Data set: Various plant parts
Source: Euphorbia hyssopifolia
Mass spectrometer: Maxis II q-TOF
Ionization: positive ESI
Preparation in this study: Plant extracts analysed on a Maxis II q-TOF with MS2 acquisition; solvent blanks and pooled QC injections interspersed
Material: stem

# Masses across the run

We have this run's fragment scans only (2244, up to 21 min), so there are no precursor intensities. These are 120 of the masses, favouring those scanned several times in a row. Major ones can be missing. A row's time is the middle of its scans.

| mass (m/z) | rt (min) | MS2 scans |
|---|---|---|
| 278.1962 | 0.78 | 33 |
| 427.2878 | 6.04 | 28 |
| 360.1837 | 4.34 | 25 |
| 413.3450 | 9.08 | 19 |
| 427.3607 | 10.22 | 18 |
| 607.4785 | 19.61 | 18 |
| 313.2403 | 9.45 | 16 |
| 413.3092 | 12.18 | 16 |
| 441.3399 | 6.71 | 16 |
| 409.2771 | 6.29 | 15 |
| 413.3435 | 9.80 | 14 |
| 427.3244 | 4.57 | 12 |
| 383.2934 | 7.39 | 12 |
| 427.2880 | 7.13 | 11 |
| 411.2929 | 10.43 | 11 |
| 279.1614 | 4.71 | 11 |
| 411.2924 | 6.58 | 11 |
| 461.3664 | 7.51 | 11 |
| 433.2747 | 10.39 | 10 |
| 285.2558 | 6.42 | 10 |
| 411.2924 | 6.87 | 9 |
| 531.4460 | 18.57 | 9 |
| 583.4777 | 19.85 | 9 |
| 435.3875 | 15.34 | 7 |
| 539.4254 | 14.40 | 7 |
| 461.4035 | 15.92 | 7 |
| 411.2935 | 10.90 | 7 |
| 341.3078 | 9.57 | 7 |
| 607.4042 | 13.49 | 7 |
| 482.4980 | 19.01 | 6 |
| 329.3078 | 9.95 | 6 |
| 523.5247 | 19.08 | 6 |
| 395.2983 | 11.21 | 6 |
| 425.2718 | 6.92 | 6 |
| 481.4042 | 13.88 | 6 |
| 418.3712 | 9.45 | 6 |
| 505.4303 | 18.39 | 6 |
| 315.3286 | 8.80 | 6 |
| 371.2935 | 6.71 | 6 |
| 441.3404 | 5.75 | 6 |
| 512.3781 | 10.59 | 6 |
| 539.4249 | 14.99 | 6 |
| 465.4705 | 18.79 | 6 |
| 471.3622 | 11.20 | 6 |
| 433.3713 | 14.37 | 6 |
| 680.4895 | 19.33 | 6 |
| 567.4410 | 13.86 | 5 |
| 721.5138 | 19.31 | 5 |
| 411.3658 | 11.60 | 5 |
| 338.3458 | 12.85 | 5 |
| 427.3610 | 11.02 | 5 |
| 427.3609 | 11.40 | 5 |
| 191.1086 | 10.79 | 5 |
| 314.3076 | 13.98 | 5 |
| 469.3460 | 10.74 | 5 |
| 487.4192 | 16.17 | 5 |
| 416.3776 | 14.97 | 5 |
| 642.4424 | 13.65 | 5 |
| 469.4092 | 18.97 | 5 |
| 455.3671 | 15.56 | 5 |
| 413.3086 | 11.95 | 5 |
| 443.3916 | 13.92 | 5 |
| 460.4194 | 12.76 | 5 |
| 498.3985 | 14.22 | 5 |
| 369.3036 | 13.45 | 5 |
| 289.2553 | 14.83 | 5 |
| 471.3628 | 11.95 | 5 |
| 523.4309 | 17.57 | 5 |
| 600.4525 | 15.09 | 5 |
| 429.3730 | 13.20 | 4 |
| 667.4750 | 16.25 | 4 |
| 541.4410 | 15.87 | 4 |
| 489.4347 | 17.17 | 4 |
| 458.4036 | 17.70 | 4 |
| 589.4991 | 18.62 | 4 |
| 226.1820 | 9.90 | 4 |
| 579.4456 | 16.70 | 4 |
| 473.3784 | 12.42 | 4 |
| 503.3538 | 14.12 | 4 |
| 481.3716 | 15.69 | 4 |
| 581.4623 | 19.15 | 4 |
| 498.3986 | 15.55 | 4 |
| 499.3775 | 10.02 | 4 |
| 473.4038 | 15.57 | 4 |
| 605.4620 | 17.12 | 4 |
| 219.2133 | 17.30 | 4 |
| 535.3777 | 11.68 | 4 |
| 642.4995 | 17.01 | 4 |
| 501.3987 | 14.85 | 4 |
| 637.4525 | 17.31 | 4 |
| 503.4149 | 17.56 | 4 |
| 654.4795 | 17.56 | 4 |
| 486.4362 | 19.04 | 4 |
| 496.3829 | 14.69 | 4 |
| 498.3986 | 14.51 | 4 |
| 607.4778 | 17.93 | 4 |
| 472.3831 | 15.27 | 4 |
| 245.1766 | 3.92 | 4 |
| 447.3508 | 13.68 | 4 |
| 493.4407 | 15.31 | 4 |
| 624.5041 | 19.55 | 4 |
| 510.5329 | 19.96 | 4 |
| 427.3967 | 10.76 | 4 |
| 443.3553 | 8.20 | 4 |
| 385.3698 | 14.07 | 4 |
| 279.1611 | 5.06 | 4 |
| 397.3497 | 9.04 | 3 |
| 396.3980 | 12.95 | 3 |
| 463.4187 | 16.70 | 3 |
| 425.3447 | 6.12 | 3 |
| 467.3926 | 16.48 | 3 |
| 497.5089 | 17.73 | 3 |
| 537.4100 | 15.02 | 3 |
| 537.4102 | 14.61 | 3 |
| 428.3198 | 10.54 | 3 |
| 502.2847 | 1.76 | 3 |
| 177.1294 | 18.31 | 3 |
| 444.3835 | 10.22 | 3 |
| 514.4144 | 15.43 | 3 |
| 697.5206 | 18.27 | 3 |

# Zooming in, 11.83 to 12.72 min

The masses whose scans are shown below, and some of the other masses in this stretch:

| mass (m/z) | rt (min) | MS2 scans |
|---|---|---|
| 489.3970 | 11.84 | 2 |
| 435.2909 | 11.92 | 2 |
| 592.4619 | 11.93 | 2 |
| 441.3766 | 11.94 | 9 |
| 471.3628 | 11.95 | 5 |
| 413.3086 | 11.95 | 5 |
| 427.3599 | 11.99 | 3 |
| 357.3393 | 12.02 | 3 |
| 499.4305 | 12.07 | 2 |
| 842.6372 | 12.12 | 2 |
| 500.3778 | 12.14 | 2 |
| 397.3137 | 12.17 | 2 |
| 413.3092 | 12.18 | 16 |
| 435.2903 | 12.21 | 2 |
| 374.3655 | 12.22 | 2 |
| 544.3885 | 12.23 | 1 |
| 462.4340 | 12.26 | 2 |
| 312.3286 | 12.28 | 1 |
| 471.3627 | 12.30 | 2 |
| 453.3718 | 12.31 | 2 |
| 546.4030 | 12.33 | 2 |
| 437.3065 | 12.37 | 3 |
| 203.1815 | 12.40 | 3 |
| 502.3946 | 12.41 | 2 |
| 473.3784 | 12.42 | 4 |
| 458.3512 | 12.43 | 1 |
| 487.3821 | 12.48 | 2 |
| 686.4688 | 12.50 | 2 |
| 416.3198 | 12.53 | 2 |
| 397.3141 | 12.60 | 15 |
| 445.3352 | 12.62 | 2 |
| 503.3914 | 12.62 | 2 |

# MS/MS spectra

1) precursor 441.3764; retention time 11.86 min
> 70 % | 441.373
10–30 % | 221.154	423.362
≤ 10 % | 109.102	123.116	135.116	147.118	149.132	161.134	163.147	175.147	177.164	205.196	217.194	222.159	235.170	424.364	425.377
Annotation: The ion is C30H49O2+.

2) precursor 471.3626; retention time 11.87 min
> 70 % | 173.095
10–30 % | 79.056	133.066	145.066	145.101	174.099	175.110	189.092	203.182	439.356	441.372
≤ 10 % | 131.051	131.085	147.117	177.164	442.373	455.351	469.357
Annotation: Fragments with one fitting formula: 145.101 C11H13+. No formula scored well. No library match.

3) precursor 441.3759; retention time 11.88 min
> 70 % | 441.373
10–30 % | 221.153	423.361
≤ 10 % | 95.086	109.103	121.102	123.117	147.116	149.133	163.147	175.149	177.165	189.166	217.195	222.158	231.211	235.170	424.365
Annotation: Mass differences fit H2O to 423.361. Ion C30H49O2+, likely [M+H]+ of C30H48O2; structure open.

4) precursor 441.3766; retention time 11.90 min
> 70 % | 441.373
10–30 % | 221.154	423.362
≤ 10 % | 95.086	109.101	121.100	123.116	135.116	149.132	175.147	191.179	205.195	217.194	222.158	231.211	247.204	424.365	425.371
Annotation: Mass differences fit H2O to 423.362. Ion C30H49O2+, likely [M+H]+ of C30H48O2; structure open.

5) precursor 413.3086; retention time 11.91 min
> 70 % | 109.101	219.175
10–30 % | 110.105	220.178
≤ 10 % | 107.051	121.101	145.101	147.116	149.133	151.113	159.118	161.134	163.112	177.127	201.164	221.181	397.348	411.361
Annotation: Ion formula probably C27H41O3+.
Chance of each structure for C27H40O3 [M+H]+:
CCCCC=CC(C)=CC=CC(=O)OC1CCC2CC(=O)C(=C(C)C)CC2(C)C1C (in silico) (8%)
CC=CCCC=CCCC=CC(=O)OC(=O)C=C(C)CCC=C(C)CCC=C(C)C (6%)
something else (86%)

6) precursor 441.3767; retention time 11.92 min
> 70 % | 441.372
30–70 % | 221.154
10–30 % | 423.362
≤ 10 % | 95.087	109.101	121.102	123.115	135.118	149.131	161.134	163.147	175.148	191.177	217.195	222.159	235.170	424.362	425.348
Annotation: Mass differences fit H2O to 423.362. Ion C30H49O2+, likely [M+H-H2O]+ of C30H50O3; structure open. This scan alone may not settle the call.

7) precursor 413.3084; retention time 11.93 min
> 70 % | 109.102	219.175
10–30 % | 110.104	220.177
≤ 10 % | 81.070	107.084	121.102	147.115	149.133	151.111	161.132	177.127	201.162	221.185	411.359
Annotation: Ion formula probably C27H41O3+.
Chance of each structure for C27H40O3 [M+H]+:
CCCCC=CC(C)=CC=CC(=O)OC1CCC2CC(=O)C(=C(C)C)CC2(C)C1C (in silico) (8%)
CC=CCCC=CCCC=CC(=O)OC(=O)C=C(C)CCC=C(C)CCC=C(C)C (6%)
something else (86%)

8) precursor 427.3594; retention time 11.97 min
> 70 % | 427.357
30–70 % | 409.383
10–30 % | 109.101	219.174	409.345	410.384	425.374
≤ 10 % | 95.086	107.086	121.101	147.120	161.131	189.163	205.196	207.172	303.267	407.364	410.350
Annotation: Mass differences fit H2O to 409.345. The ion is C29H47O2+.

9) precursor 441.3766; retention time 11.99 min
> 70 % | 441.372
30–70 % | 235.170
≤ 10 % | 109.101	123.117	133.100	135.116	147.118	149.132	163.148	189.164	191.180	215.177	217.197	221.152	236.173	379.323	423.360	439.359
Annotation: Ion C30H49O2+, likely [M+H]+ of C30H48O2; structure open. Likely class: Prenol lipids.

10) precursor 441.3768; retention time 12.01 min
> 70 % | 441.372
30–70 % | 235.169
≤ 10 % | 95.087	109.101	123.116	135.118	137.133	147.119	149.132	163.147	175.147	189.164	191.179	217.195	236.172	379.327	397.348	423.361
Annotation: Ion C30H49O2+, likely [M+H]+ of C30H48O2; structure open.

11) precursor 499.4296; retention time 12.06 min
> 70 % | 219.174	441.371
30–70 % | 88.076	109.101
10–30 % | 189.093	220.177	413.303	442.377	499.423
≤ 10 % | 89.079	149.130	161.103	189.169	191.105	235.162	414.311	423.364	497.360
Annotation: Fragments with one fitting formula: 109.101 C8H13+, 88.076 C4H10NO+. Ranked ion formulas (unconfirmed): C32H55N2O2+, score 0.56. If right, neutral C32H54N2O2, [M+H]+. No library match.

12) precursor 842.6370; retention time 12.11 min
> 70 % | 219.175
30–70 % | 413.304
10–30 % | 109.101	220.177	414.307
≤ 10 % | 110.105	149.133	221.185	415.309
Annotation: Ion formula probably C54H84NO6+. Another ion of the same compound would help confirm this.

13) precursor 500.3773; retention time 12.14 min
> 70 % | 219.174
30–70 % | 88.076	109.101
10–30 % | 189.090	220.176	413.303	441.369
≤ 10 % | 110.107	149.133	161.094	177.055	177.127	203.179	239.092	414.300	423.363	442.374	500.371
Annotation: Fragments with one fitting formula: 109.101 C8H13+, 88.076 C4H10NO+. No formula scored well. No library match.

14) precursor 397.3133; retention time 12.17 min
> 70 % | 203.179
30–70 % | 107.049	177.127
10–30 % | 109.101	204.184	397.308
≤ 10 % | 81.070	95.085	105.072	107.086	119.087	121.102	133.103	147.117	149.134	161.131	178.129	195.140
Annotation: Ion formula probably C27H41O2+. Possibly formed in the source.

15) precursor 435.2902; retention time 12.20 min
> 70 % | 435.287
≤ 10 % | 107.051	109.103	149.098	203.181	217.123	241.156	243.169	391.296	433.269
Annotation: Mass differences fit CO2 to 391.296. Ion formula probably C27H40NaO3+.

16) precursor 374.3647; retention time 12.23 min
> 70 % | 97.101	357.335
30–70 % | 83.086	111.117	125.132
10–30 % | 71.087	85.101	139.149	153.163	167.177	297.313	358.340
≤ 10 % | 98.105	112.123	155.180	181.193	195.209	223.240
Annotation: Mass differences fit NH3 to 357.335. Ion C22H48NO3+, likely [M+NH4]+ of C22H44O3; structure open.

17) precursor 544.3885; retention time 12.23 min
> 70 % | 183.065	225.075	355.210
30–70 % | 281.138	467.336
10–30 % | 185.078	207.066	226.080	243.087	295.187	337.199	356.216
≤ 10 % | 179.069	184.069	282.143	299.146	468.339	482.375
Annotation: Ion formula probably C29H54NO8+.

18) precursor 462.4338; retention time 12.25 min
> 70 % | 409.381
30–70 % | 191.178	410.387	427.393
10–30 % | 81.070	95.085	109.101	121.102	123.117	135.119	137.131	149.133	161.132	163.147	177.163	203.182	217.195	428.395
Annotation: Mass differences fit H2O + NH3 to 427.393. Fragments with one fitting formula: 161.132 C12H17+, 123.117 C9H15+, 109.101 C8H13+, 81.070 C6H9+. No formula scored well. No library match.

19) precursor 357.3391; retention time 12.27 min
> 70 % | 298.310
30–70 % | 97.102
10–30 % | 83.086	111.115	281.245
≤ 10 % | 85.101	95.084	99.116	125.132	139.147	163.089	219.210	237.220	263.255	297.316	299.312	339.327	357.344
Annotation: Ion C22H45O3+, likely [M+H]+ of C22H44O3; structure open. Much of the strong signal is not assigned to this ion.

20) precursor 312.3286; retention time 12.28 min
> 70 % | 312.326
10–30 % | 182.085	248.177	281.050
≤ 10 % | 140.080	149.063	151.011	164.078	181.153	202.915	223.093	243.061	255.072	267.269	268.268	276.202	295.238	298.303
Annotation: Mass differences fit C2H7N to 267.269. Ion formula probably C20H42NO+.

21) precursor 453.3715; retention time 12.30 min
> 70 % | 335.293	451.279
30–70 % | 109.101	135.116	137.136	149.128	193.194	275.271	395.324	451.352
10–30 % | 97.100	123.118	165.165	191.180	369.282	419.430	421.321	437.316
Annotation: Fragments with one fitting formula: 109.101 C8H13+. No formula scored well. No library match.

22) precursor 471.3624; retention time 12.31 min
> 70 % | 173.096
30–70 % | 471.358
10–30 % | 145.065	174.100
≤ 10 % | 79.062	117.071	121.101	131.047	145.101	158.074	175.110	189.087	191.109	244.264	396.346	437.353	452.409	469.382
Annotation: Fragments with one fitting formula: 145.101 C11H13+. No formula scored well. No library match.

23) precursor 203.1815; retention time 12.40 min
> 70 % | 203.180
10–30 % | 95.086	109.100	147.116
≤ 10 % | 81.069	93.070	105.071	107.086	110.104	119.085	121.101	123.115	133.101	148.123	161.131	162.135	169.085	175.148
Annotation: The ion is C15H23+. Possibly formed in the source.

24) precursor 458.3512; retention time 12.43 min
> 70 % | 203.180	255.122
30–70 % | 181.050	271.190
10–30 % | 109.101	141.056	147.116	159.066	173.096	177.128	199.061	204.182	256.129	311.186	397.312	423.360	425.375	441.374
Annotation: Ion formula probably C25H48NO6+.

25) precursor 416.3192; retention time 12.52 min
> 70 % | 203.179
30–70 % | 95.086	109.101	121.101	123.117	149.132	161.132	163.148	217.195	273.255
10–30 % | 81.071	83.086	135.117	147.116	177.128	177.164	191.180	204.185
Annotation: The ion is C26H42NO3+. Likely class: Prenol lipids.

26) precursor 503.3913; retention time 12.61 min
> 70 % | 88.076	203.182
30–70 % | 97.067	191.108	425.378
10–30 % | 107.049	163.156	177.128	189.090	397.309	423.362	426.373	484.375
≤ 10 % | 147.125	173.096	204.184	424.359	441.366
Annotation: Fragments with one fitting formula: 163.156 C6H19N4O+, 88.076 C4H10NO+. No formula scored well. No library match.

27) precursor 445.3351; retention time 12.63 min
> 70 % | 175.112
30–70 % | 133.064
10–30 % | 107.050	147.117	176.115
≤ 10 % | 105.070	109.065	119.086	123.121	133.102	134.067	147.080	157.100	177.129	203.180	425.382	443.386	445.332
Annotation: Ion formula probably C28H45O4+.

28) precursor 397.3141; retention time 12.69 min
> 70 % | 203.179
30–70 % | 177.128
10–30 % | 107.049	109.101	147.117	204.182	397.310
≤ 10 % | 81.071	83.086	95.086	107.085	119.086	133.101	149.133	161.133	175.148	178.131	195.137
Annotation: [M+H]+ of C27H40O2; probably delta-Tocotrienol, CC(C)=CCCC(C)=CCCC(C)=CCCC1(C)CCc2cc(O)cc(C)c2O1 or a near isomer. Likely class: Prenol lipids. This scan alone may not settle the call.
Chance of each structure for C27H40O2 [M+H]+:
delta-Tocotrienol, CC(C)=CCCC(C)=CCCC(C)=CCCC1(C)CCc2cc(O)cc(C)c2O1 (18%)
something else (82%)

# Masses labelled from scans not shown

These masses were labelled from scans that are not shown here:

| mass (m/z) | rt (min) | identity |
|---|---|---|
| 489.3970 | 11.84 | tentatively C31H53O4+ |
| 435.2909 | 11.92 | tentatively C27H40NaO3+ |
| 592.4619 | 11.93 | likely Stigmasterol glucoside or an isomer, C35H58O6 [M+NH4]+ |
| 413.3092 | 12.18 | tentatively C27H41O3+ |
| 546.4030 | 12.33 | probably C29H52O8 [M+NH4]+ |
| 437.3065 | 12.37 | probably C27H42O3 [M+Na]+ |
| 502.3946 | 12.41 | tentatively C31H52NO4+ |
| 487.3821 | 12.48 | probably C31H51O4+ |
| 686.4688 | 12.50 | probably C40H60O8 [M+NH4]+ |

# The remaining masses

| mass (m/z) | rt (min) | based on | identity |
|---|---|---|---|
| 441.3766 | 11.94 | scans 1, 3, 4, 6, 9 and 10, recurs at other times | probably C30H48O2 [M+H]+ (perhaps background, or a peak's tail) |
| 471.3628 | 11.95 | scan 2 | unknown |
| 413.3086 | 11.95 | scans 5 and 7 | tentatively C27H41O3+ |
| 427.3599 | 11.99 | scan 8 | probably C29H47O2+ |
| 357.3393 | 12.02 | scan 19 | probably C22H44O3 [M+H]+ (the spectrum may be mixed) |
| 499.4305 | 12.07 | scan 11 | unknown |
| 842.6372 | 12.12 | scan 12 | tentatively C54H84NO6+ |
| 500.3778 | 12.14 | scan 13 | unknown |
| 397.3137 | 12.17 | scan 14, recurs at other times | tentatively C27H41O2+ (perhaps background, or a peak's tail) |
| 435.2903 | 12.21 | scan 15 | tentatively C27H40NaO3+ |
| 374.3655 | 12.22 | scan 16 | probably C22H44O3 [M+NH4]+ |
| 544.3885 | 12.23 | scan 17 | tentatively C29H54NO8+ |
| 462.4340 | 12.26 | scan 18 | unknown |
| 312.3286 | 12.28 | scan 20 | tentatively C20H42NO+ |
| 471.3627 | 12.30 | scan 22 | unknown |
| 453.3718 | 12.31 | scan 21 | unknown |
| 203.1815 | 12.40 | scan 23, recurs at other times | C15H23+ (perhaps background, or a peak's tail) |
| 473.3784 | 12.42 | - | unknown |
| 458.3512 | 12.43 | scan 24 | tentatively C25H48NO6+ |
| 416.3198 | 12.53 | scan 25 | C26H42NO3+ |
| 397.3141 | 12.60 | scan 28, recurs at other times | likely delta-Tocotrienol or an isomer, C27H40O2 [M+H]+ (perhaps background, or a peak's tail) |
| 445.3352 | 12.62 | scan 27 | tentatively C28H45O4+ |
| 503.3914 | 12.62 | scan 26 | unknown |